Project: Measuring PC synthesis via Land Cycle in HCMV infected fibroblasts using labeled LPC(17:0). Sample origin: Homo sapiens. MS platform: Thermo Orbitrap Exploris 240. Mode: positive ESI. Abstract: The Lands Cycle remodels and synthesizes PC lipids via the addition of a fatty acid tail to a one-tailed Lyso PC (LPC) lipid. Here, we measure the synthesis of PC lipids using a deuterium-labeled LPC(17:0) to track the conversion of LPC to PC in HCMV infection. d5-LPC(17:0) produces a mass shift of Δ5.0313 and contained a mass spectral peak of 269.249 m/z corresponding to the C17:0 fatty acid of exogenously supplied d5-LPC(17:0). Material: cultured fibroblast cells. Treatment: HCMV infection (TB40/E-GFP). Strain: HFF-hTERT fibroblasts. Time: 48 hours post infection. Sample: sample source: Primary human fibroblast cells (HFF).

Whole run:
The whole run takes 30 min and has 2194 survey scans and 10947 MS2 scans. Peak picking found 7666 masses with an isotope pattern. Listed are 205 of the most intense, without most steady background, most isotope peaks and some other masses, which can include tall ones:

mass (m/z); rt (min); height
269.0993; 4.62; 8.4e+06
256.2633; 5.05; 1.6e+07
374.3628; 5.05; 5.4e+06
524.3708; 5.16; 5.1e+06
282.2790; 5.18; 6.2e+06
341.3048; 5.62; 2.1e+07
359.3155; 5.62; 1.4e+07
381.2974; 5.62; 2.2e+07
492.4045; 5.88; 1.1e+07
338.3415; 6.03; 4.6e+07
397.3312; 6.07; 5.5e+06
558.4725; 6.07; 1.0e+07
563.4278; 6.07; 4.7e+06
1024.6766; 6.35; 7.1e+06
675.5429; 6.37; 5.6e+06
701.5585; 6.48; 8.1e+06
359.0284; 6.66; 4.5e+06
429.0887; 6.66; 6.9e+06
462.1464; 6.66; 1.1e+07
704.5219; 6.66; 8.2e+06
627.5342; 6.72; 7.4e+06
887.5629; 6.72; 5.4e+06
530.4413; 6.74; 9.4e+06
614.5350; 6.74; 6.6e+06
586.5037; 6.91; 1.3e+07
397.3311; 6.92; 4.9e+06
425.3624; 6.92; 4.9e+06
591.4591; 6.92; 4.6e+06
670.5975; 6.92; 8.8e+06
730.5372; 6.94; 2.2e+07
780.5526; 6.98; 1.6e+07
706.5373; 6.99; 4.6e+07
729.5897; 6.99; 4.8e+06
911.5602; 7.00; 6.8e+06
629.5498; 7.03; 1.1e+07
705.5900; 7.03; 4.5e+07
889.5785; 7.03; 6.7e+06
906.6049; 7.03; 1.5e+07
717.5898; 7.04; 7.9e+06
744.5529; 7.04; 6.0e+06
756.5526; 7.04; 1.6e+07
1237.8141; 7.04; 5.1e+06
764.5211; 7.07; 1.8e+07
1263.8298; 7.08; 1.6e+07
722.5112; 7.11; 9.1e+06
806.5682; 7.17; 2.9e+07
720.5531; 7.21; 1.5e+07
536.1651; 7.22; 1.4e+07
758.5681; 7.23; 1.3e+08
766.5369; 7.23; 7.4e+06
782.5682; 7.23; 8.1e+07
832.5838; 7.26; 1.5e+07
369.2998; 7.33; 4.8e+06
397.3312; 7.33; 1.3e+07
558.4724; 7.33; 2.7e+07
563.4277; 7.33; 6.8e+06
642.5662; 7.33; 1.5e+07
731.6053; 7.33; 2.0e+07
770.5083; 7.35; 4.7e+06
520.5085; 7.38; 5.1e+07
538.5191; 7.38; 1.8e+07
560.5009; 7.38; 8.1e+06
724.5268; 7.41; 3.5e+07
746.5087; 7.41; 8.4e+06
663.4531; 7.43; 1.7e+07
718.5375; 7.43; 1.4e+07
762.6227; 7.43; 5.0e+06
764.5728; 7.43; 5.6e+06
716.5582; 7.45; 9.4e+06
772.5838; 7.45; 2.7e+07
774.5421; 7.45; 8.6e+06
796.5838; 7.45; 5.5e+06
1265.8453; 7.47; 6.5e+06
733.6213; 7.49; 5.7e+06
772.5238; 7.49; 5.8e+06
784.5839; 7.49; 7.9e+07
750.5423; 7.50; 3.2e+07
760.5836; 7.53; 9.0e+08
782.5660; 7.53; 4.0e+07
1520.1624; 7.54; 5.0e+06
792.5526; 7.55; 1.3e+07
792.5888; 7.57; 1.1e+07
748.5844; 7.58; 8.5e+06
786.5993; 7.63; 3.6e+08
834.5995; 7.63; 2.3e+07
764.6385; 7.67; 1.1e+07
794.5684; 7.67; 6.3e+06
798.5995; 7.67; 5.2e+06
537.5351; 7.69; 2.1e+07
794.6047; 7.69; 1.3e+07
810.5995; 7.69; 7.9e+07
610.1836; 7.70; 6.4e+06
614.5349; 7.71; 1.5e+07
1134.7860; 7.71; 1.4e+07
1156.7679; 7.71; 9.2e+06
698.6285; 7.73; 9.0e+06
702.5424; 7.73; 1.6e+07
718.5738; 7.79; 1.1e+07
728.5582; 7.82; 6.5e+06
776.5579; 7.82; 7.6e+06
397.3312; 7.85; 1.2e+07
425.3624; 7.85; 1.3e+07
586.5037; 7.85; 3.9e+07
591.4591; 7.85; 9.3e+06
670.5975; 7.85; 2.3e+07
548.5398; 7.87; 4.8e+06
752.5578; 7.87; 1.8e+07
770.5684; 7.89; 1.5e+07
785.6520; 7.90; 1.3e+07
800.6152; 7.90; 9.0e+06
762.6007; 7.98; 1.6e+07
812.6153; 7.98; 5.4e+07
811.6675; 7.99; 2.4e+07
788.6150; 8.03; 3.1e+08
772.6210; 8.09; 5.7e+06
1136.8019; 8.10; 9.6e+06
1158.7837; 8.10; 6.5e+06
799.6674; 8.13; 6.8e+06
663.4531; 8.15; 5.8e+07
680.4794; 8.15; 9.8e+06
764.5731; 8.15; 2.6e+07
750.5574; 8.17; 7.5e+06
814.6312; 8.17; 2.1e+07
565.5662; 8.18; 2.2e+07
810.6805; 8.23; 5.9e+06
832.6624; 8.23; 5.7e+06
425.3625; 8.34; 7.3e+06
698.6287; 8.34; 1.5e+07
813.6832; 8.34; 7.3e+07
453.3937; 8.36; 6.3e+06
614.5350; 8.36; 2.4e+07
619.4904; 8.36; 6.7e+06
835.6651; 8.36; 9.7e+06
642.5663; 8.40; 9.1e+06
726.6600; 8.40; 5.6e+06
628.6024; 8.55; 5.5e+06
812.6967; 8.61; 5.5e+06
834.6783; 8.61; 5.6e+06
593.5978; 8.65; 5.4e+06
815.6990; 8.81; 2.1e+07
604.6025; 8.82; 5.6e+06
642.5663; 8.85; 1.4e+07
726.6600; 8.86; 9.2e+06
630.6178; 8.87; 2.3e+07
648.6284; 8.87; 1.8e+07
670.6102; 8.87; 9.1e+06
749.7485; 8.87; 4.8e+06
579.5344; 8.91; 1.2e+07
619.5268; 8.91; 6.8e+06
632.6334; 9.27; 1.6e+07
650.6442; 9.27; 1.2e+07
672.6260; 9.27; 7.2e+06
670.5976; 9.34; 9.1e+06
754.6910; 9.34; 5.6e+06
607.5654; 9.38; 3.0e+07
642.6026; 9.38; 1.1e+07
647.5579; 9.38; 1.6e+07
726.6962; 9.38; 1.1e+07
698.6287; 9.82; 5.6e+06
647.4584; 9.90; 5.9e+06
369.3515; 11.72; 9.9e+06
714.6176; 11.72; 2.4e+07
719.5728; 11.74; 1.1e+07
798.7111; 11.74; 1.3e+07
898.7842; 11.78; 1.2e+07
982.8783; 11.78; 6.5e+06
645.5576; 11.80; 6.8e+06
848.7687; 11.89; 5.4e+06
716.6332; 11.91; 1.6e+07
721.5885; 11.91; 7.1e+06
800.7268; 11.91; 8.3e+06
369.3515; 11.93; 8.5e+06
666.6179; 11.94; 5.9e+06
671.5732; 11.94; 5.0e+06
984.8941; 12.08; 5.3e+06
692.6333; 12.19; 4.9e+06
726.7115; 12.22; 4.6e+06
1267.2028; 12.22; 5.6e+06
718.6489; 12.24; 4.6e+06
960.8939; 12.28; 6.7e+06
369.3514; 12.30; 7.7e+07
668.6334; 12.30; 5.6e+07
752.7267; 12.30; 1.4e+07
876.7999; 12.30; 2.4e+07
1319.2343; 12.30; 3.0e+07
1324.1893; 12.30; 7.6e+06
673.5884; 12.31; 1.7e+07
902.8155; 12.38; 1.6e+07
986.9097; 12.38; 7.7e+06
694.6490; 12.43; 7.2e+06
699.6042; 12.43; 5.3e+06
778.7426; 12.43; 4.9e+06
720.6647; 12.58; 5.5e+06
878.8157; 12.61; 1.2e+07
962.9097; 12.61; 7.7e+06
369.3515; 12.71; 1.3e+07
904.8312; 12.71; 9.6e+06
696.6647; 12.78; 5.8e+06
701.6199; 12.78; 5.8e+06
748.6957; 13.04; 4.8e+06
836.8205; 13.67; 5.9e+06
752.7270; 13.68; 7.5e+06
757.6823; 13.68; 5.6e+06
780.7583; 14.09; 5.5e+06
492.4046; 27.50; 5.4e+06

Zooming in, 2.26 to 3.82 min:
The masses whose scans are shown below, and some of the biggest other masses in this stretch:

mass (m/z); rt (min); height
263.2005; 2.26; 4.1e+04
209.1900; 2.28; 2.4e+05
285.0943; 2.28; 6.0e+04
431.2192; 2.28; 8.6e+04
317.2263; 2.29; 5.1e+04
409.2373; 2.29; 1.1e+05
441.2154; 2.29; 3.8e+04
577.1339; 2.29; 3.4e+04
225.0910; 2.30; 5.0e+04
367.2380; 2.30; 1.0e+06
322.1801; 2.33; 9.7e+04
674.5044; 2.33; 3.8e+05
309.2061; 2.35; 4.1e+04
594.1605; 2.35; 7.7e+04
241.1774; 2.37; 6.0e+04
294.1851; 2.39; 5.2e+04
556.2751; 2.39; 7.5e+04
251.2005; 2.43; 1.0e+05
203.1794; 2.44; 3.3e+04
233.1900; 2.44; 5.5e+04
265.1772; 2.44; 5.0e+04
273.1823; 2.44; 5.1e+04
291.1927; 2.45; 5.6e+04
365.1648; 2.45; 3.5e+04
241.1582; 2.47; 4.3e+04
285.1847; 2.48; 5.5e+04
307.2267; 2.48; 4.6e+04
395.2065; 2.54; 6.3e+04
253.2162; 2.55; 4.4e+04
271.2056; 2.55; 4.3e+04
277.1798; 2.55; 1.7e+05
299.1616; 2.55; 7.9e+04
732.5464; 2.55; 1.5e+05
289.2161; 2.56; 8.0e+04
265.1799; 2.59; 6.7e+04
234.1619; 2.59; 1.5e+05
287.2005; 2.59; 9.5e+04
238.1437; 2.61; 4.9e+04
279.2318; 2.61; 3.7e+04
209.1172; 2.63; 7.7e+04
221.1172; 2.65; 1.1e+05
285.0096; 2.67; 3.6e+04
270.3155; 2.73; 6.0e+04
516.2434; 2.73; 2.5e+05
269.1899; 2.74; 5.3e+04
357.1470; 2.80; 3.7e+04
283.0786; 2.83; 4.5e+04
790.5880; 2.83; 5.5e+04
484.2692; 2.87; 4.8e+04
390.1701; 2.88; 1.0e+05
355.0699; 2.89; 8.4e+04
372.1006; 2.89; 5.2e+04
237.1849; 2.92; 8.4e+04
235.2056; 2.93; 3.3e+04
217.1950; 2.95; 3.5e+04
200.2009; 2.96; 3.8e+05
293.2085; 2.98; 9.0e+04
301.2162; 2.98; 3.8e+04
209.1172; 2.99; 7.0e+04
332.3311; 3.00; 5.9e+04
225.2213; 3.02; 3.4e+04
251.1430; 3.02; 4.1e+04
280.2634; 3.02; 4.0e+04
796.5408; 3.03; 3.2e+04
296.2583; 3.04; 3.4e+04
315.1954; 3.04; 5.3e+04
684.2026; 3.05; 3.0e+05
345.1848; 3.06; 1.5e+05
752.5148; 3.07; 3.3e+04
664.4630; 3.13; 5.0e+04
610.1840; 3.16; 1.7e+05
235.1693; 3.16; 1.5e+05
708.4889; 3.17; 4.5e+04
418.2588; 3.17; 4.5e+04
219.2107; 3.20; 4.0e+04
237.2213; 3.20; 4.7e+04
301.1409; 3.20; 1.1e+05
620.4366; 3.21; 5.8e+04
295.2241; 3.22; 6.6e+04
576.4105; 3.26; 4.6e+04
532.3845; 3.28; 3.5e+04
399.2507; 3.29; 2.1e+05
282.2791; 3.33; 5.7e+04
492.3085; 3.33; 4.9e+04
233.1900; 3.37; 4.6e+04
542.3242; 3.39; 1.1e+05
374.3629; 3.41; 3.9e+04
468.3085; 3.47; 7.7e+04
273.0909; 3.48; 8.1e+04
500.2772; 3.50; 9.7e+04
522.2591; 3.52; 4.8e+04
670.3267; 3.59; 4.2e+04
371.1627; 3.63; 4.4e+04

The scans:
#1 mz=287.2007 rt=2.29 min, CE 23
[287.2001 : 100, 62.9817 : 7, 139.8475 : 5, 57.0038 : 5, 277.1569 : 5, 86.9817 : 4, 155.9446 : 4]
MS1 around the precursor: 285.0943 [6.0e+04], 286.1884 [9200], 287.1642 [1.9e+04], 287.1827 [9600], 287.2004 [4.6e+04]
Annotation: Ion formula probably C19H27O2+. This scan alone may not settle the call.

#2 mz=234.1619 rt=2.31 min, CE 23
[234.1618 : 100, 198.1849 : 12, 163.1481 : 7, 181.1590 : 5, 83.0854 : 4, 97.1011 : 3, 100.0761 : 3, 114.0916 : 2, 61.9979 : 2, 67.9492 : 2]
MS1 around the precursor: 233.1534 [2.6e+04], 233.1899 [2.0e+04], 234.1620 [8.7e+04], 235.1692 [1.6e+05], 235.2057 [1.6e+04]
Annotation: [M+H]+ of C12H24ClNO; a weak lead is 12-chlorododecanamide, NC(=O)CCCCCCCCCCCCl or something close to it. This scan alone may not settle the call. Confidence 0.62.
Peak formulas, by exact mass:
83.0854: C6H11+
97.1011: C7H13+
100.0761: C5H10NO+
114.0916: C6H12NO+
198.1849: C12H24NO+
234.1618: precursor

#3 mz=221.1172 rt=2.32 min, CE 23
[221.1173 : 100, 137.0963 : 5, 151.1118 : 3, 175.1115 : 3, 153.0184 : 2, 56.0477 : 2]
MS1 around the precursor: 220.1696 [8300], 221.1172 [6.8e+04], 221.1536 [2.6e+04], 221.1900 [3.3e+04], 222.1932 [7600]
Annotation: Composition C13H17O3+; not identified further. Confidence 0.97.
Peak formulas, by exact mass:
137.0963: C9H13O+
151.1118: C10H15O+
175.1115: C12H15O+
221.1173: precursor

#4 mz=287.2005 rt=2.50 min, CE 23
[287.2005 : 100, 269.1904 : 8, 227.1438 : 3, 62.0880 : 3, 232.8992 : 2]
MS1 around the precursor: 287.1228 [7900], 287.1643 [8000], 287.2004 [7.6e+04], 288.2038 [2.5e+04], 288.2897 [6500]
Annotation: Composition C19H27O2+; not identified further. Confidence 0.96.
Ranked candidates for C19H26O2 [M+H]+:
CC12CCC3C(C(=O)C=C4CCCCC43C)C1CCC2=O 10%
1 androstenedione, CC12CCC3C(CCC4CC(=O)C=CC43C)C1CCC2=O 5%
CC12CCC3C(CCC45CC(=O)CCC34C5)C1CCC2=O 5%
not listed 80%
Peak formulas, by exact mass:
227.1438: C16H19O+
269.1904: C19H25O+
287.2005: precursor

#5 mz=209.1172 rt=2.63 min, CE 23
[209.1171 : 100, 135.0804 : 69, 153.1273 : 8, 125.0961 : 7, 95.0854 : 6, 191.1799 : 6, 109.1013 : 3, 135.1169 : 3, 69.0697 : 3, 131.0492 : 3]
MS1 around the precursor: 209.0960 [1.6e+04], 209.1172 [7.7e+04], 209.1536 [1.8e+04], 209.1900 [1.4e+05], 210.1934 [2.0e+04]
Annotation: Composition C12H17O3+; not identified further. Confidence 0.99.
Peak formulas, by exact mass:
69.0697: C5H9+
95.0854: C7H11+
109.1013: C8H13+
125.0961: C8H13O+
131.0492: C9H7O+
135.0804: C9H11O+
135.1169: C10H15+
153.1273: C10H17O+
209.1171: precursor

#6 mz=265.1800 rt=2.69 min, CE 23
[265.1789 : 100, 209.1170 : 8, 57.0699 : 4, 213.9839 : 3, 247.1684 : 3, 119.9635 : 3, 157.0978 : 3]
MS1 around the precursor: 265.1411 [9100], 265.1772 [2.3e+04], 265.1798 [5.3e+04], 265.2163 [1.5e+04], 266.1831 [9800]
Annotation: Ion formula probably C16H25O3+. Confidence 0.71. The spectrum may be mixed.
Ranked candidates for C16H24O3 [M+H]+:
Methyl 3,5-di-tert-butyl-4-hydroxybenzoate, COC(=O)c1cc(C(C)(C)C)c(O)c(C(C)(C)C)c1 14%
CC(=O)c1c(O)c(C(C)(C)C)cc(C(C)(C)C)c1O 3%
CCC(=O)C(=CC1=CCCCC1)C(=O)OCC(C)C 3%
not listed 80%
Peak formulas, by exact mass:
57.0699: C4H9+
209.1170: C12H17O3+
247.1684: C16H23O2+
265.1789: precursor

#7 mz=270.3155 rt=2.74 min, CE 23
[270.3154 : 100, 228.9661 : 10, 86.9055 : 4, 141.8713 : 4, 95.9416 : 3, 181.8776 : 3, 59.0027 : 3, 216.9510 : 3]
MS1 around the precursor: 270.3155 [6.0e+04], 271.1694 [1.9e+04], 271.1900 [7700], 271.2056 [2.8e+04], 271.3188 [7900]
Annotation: Ion formula probably C18H40N+.

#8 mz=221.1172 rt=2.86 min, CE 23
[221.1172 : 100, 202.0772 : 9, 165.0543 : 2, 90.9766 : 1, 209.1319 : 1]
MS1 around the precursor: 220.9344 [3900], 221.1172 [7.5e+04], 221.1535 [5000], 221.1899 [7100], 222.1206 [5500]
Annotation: Ion formula probably C13H17O3+. This scan alone may not settle the call.

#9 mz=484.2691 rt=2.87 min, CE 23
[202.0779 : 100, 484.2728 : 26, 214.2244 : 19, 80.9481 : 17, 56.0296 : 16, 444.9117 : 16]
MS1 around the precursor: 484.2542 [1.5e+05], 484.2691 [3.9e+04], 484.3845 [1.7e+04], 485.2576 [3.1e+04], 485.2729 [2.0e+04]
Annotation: Formula candidates: C28H38NO6+ 0.09. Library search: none. The spectrum may be mixed.

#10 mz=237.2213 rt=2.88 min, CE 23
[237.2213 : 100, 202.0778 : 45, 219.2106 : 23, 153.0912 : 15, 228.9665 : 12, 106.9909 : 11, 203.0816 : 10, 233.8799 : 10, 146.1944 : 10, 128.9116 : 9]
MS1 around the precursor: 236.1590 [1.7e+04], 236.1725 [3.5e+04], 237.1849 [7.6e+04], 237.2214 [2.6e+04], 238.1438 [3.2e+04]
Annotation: Ion formula probably C16H29O+. This scan alone may not settle the call. The spectrum may be mixed.

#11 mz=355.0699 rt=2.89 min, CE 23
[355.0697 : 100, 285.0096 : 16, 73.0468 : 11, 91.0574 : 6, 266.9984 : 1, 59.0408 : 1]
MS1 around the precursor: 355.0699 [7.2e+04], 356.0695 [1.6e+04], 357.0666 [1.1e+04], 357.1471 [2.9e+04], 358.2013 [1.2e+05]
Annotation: Likely siloxane background ion. Confidence 0.95.

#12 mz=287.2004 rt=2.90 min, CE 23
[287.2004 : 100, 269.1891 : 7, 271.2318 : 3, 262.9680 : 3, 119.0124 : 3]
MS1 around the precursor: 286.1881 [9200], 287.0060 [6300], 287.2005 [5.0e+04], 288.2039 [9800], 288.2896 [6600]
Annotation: Composition C19H27O2+; not identified further. Confidence 0.93.
Ranked candidates for C19H26O2 [M+H]+:
CC12CCC3C(=CCC4CC(=O)CCC43C)C1CCC2=O 7%
androst-5-ene-3,17-dione, CC12CCC3C(CC=C4CC(=O)CCC43C)C1CCC2=O 4%
CC12CCC3=C(CCC4(C)C(=O)CCC34)C1CCC(=O)C2 4%
not listed 85%
Peak formulas, by exact mass:
269.1891: C19H25O+
287.2004: precursor

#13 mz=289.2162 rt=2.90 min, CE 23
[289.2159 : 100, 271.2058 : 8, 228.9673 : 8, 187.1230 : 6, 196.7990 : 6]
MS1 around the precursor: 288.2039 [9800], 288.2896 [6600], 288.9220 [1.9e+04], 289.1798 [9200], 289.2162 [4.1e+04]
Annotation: Ion formula probably C19H29O2+.

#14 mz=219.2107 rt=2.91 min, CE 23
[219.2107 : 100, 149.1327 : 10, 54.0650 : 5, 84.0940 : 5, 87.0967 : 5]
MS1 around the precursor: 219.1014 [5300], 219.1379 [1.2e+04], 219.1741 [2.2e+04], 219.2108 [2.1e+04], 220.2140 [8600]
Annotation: Ion formula probably C16H27+. Confidence 0.52. The spectrum may be mixed.
Peak formulas, by exact mass:
149.1327: C11H17+
219.2107: precursor

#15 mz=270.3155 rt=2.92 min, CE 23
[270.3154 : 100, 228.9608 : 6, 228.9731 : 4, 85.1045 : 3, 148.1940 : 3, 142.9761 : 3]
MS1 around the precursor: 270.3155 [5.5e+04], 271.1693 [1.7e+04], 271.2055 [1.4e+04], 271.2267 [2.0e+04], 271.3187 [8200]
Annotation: Ion formula probably C18H40N+.

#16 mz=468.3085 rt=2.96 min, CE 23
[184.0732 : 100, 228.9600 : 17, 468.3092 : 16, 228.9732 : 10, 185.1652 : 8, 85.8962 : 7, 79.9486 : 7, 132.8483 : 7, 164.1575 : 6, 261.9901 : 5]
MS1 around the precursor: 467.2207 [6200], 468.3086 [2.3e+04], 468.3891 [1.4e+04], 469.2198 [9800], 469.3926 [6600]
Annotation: Composition C22H47NO7P+; not identified further. Confidence 0.97. Likely class: Glycerophospholipids.
Peak formulas, by exact mass:
184.0732: C5H15NO4P+
468.3092: precursor

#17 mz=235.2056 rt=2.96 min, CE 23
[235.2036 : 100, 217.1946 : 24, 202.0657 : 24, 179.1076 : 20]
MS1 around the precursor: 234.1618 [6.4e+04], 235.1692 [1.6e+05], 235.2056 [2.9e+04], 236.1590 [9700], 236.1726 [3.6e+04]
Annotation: Ion formula probably C16H27O+. The spectrum may be mixed.

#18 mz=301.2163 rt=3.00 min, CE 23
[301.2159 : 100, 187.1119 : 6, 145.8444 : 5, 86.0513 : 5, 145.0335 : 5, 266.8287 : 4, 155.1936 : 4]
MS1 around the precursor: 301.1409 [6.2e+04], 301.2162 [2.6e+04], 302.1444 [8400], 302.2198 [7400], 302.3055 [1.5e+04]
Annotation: Ion formula probably C20H29O2+. This scan alone may not settle the call. The spectrum may be mixed.

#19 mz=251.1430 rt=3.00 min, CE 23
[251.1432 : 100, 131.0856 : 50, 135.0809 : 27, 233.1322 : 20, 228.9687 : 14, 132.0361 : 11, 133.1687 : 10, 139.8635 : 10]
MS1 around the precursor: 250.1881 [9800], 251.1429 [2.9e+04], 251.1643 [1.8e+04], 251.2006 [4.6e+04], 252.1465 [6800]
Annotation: Composition C18H19O+; not identified further. Confidence 0.97.
Peak formulas, by exact mass:
131.0856: C10H11+
135.0809: C9H11O+
233.1322: C18H17+
251.1432: precursor

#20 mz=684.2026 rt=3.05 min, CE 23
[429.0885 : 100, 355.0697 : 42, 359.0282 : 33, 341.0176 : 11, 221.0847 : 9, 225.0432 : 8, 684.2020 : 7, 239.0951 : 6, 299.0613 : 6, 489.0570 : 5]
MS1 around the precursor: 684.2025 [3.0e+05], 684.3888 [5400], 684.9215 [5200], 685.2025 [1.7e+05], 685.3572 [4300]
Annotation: Likely siloxane background ion. Confidence 0.95.

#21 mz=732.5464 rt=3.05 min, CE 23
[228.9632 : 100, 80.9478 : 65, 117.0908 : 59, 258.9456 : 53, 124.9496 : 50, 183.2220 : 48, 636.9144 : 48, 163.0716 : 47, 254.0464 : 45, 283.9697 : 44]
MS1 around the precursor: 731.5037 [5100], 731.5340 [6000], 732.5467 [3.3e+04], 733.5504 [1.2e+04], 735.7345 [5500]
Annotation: Ion formula probably C36H78NO13+. This scan alone may not settle the call. Much of the strong signal is not assigned to this ion.

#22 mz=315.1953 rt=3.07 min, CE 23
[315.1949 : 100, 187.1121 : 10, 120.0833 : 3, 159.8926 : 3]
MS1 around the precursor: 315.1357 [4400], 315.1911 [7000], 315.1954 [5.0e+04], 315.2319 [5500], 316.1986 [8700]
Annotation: Composition C20H27O3+; not identified further. Confidence 0.96.
Ranked candidates for C20H26O3 [M+H]+:
CC(C)c1ccc2c(c1)C(=O)CC1C(C)(C(=O)O)CCCC21C 23%
CCC1(CC=C2CCCc3cc(OC)ccc32)C(=O)CCC1O 6%
not listed 71%
Peak formulas, by exact mass:
187.1121: C13H15O+
315.1949: precursor

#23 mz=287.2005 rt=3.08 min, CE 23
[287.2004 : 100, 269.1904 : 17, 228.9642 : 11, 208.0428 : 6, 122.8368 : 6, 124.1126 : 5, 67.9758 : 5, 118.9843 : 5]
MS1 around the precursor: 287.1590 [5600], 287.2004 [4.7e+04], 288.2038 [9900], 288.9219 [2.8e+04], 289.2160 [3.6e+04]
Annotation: Ion formula probably C19H27O2+.

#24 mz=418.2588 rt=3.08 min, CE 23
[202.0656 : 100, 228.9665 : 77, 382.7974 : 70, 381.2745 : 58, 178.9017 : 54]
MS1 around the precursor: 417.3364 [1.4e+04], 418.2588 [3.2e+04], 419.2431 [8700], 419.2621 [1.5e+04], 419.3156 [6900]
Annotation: Ion formula probably C24H36NO5+. Much of the strong signal is not assigned to this ion.

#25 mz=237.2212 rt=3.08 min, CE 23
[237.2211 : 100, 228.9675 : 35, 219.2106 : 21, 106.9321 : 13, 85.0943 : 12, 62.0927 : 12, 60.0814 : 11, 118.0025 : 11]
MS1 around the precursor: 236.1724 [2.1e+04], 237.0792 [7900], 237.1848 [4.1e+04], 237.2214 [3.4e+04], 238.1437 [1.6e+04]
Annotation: Ion formula probably C16H29O+. This scan alone may not settle the call. The spectrum may be mixed.

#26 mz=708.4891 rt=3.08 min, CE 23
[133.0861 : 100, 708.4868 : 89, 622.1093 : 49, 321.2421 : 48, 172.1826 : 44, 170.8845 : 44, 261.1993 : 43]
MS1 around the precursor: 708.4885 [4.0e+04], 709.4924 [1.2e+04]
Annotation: C36H70NO12+; most likely C36H66O12 as [M+NH4]+. No structure assigned. This scan alone may not settle the call. Confidence 0.91.
Ranked candidates for C36H66O12 [M+NH4]+:
Octoxynol-11, CC(C)(C)CC(C)(C)c1ccc(OCCOCCOCCOCCOCCOCCOCCOCCOCCOCCOCCO)cc1 46%
CCCCCCCCc1ccc(OCCOCCOCCOCCOCCOCCOCCOCCOCCOCCOCCO)cc1 10%
not listed 44%
Peak formulas, by exact mass:
133.0861: C6H13O3+
321.2421: C20H33O3+
708.4868: precursor

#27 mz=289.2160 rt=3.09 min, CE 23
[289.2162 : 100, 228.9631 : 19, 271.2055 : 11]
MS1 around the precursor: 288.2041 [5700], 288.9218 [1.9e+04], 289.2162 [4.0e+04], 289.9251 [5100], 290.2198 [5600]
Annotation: Ion formula probably C19H29O2+. This scan alone may not settle the call.

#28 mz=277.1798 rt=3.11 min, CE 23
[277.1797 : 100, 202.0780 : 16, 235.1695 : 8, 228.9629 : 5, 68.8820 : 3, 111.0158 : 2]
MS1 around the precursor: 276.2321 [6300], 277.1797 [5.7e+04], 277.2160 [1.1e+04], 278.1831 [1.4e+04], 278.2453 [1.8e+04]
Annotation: Ion formula probably C17H25O3+.

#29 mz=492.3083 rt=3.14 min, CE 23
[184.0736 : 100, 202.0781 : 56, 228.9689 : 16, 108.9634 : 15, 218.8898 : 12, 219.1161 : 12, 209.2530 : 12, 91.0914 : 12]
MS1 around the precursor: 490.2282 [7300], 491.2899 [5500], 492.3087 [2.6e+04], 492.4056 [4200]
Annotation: Probably LPC 16:2, C24H46NO7P, as [M+H]+. Confidence 0.74.
Peak formulas, by exact mass:
184.0736: C5H15NO4P+
219.1161: C17H15+

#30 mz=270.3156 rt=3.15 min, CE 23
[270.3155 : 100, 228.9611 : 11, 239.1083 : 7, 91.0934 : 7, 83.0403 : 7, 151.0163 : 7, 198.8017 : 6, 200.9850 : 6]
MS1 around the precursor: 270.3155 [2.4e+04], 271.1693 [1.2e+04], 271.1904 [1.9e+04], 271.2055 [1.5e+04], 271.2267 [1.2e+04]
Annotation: Ion formula probably C18H40N+.

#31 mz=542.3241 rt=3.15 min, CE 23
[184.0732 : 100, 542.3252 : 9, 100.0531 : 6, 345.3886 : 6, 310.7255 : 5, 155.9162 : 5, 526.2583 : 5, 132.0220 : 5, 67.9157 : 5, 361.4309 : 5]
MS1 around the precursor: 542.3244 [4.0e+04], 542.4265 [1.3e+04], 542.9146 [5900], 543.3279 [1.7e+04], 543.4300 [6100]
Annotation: Tentatively the lipid LPC 20:5 (C28H48NO7P, [M+H]+). Confidence 0.62.
Peak formulas, by exact mass:
184.0732: C5H15NO4P+
542.3252: precursor

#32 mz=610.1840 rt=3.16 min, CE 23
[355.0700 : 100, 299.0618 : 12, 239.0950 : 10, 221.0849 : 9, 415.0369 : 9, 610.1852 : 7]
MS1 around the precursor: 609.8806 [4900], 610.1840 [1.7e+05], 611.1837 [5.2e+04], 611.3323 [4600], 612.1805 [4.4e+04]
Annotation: Likely siloxane background ion. Confidence 0.95.

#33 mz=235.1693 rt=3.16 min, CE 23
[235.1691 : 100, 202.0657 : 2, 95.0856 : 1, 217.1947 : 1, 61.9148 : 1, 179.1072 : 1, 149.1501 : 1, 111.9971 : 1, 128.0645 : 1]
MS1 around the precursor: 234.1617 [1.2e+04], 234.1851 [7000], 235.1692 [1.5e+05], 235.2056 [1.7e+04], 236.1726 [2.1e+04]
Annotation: Ion formula probably C15H23O2+.

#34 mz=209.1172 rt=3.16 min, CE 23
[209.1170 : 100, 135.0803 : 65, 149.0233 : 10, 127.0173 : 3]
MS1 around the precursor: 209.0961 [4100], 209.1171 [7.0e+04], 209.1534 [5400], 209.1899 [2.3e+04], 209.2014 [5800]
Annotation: C12H17O3+; most likely C12H16O3 as [M+H]+. No structure assigned. Confidence 0.72.
Peak formulas, by exact mass:
135.0803: C9H11O+
209.1170: precursor

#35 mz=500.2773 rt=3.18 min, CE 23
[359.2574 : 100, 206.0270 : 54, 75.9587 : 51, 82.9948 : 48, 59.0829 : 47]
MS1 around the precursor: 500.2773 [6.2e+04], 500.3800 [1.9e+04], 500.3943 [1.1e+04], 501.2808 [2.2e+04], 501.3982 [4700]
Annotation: Lipid: LPE 20:5 (C25H42NO7P, [M+H]+).
Peak formulas, by exact mass:
359.2574: C23H35O3+

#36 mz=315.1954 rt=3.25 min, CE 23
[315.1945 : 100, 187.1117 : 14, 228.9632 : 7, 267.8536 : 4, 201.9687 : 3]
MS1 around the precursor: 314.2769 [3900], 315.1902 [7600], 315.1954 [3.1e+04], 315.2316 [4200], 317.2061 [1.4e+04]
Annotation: Composition C20H27O3+; not identified further. Confidence 0.94.
Ranked candidates for C20H26O3 [M+H]+:
CC(C)c1ccc2c(c1)C(=O)CC1C(C)(C(=O)O)CCCC21C 29%
CCC1(CC=C2CCCc3cc(OC)ccc32)C(=O)CCC1O 5%
not listed 66%
Peak formulas, by exact mass:
187.1117: C13H15O+
315.1945: precursor

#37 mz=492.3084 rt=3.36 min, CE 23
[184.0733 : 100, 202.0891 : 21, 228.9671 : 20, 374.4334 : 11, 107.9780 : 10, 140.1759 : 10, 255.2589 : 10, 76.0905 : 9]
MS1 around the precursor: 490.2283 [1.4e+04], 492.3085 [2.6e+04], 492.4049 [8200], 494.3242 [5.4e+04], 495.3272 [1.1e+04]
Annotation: Tentatively the lipid LPC 16:2 (C24H46NO7P, [M+H]+). Confidence 0.63.
Peak formulas, by exact mass:
184.0733: C5H15NO4P+

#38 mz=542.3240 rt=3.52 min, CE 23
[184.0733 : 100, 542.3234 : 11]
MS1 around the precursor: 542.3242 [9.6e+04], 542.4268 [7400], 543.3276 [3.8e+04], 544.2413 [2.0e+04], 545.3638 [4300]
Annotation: lysophosphatidylcholine; LPC 20:5; C28H48NO7P; [M+H]+. The chain is known only by its carbons and double bonds.
Peak formulas, by exact mass:
184.0733: C5H15NO4P+
542.3234: precursor

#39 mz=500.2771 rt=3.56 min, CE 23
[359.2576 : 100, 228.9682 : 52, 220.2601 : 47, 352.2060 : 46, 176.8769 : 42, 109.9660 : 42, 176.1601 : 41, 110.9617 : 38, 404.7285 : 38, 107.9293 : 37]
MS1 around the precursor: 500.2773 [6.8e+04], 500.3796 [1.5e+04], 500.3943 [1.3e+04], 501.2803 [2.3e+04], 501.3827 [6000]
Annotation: Level 3: LPE 20:5 | C25H42NO7P | [M+H]+.
Peak formulas, by exact mass:
359.2576: C23H35O3+

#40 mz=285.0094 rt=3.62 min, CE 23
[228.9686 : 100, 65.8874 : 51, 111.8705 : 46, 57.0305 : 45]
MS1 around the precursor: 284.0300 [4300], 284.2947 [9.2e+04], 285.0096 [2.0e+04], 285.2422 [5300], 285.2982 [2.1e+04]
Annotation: Likely inorganic or metal-containing ion. Confidence 0.65. The spectrum may be mixed.

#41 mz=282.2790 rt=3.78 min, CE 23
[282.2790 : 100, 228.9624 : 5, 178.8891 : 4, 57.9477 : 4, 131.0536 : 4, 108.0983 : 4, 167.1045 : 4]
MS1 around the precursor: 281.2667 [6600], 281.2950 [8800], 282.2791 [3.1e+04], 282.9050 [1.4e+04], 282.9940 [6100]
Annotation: Ion formula probably C18H36NO+.

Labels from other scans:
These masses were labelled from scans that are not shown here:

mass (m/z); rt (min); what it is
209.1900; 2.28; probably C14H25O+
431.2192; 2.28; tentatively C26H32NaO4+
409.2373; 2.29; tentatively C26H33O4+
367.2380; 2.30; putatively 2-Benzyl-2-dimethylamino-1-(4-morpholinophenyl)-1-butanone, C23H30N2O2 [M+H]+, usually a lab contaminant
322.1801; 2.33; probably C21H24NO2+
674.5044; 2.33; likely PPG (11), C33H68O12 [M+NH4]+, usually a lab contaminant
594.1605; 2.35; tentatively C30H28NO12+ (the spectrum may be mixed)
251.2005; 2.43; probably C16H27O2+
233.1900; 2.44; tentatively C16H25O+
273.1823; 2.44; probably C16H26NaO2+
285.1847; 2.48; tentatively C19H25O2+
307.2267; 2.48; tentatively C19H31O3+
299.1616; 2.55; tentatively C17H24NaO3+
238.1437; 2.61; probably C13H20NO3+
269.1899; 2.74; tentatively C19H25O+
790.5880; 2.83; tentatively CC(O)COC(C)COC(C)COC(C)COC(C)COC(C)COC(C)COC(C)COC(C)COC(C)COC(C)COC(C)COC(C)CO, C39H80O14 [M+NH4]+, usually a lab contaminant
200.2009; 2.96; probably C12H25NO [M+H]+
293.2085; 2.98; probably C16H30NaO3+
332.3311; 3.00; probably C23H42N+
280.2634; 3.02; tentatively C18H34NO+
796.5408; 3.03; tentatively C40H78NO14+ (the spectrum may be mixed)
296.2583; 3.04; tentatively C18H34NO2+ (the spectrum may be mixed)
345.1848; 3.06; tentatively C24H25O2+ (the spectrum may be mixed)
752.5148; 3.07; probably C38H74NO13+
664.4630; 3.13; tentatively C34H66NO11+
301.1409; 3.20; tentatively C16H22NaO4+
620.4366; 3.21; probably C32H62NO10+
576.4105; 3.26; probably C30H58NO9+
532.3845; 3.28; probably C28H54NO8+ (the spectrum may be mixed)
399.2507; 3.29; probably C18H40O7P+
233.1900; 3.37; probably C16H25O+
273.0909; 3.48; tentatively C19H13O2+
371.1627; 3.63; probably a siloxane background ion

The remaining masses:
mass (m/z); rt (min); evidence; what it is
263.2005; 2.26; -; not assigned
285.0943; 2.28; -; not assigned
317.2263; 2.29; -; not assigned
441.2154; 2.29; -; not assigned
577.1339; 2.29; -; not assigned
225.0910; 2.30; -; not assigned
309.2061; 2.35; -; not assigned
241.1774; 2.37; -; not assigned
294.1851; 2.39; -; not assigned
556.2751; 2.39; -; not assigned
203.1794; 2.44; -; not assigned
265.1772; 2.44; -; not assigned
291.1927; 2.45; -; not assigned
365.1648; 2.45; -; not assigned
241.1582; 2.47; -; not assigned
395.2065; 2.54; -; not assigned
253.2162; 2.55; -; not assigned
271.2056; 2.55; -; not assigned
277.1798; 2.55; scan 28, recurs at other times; tentatively C17H25O3+ (perhaps background, or a peak's tail)
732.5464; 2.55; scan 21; tentatively C36H78NO13+ (the spectrum may be mixed)
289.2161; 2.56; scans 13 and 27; tentatively C19H29O2+
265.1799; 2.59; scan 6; tentatively C16H25O3+ (the spectrum may be mixed)
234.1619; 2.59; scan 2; tentatively 12-chlorododecanamide or an isomer, C12H24ClNO [M+H]+
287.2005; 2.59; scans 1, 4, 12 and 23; tentatively C19H27O2+
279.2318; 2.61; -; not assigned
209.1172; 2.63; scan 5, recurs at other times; C12H17O3+ (perhaps background, or a peak's tail)
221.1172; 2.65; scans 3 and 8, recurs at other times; C13H17O3+ (perhaps background, or a peak's tail)
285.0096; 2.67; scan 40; probably an inorganic or metal-containing ion
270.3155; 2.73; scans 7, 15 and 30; tentatively C18H40N+
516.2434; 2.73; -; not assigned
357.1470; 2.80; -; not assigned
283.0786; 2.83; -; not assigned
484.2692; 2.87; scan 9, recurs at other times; not assigned (perhaps background, or a peak's tail)
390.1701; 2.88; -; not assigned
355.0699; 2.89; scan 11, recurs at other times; probably a siloxane background ion (perhaps background, or a peak's tail)
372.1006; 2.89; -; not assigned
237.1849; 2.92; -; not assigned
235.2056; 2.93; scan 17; tentatively C16H27O+ (the spectrum may be mixed)
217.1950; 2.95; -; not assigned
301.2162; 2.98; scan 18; tentatively C20H29O2+ (the spectrum may be mixed)
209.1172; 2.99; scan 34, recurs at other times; probably C12H16O3 [M+H]+ (perhaps background, or a peak's tail)
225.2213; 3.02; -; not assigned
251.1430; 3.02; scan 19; C18H19O+
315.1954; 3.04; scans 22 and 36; C20H27O3+
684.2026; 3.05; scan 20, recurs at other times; probably a siloxane background ion (perhaps background, or a peak's tail)
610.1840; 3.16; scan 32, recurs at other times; probably a siloxane background ion (perhaps background, or a peak's tail)
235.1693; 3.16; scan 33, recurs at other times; tentatively C15H23O2+ (perhaps background, or a peak's tail)
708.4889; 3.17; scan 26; probably C36H66O12 [M+NH4]+
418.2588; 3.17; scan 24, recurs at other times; tentatively C24H36NO5+ (the spectrum may be mixed) (perhaps background, or a peak's tail)
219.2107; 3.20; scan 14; tentatively C16H27+ (the spectrum may be mixed)
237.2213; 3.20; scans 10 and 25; tentatively C16H29O+ (the spectrum may be mixed)
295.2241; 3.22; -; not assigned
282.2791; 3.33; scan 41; tentatively C18H36NO+
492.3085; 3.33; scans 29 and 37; likely LPC 16:2, C24H46NO7P [M+H]+
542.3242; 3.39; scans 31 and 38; LPC 20:5, C28H48NO7P [M+H]+
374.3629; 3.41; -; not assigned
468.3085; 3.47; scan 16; C22H47NO7P+
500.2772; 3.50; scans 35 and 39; LPE 20:5, C25H42NO7P [M+H]+
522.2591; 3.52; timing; probably [M+Na]+ of the molecule that gives 500.2772 (LPE 20:5)
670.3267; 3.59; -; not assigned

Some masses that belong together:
- At 3.50 min, 2 masses probably come from one molecule, LPE 20:5 (C25H42NO7P): 500.2772 [M+H]+ and 522.2591 [M+Na]+.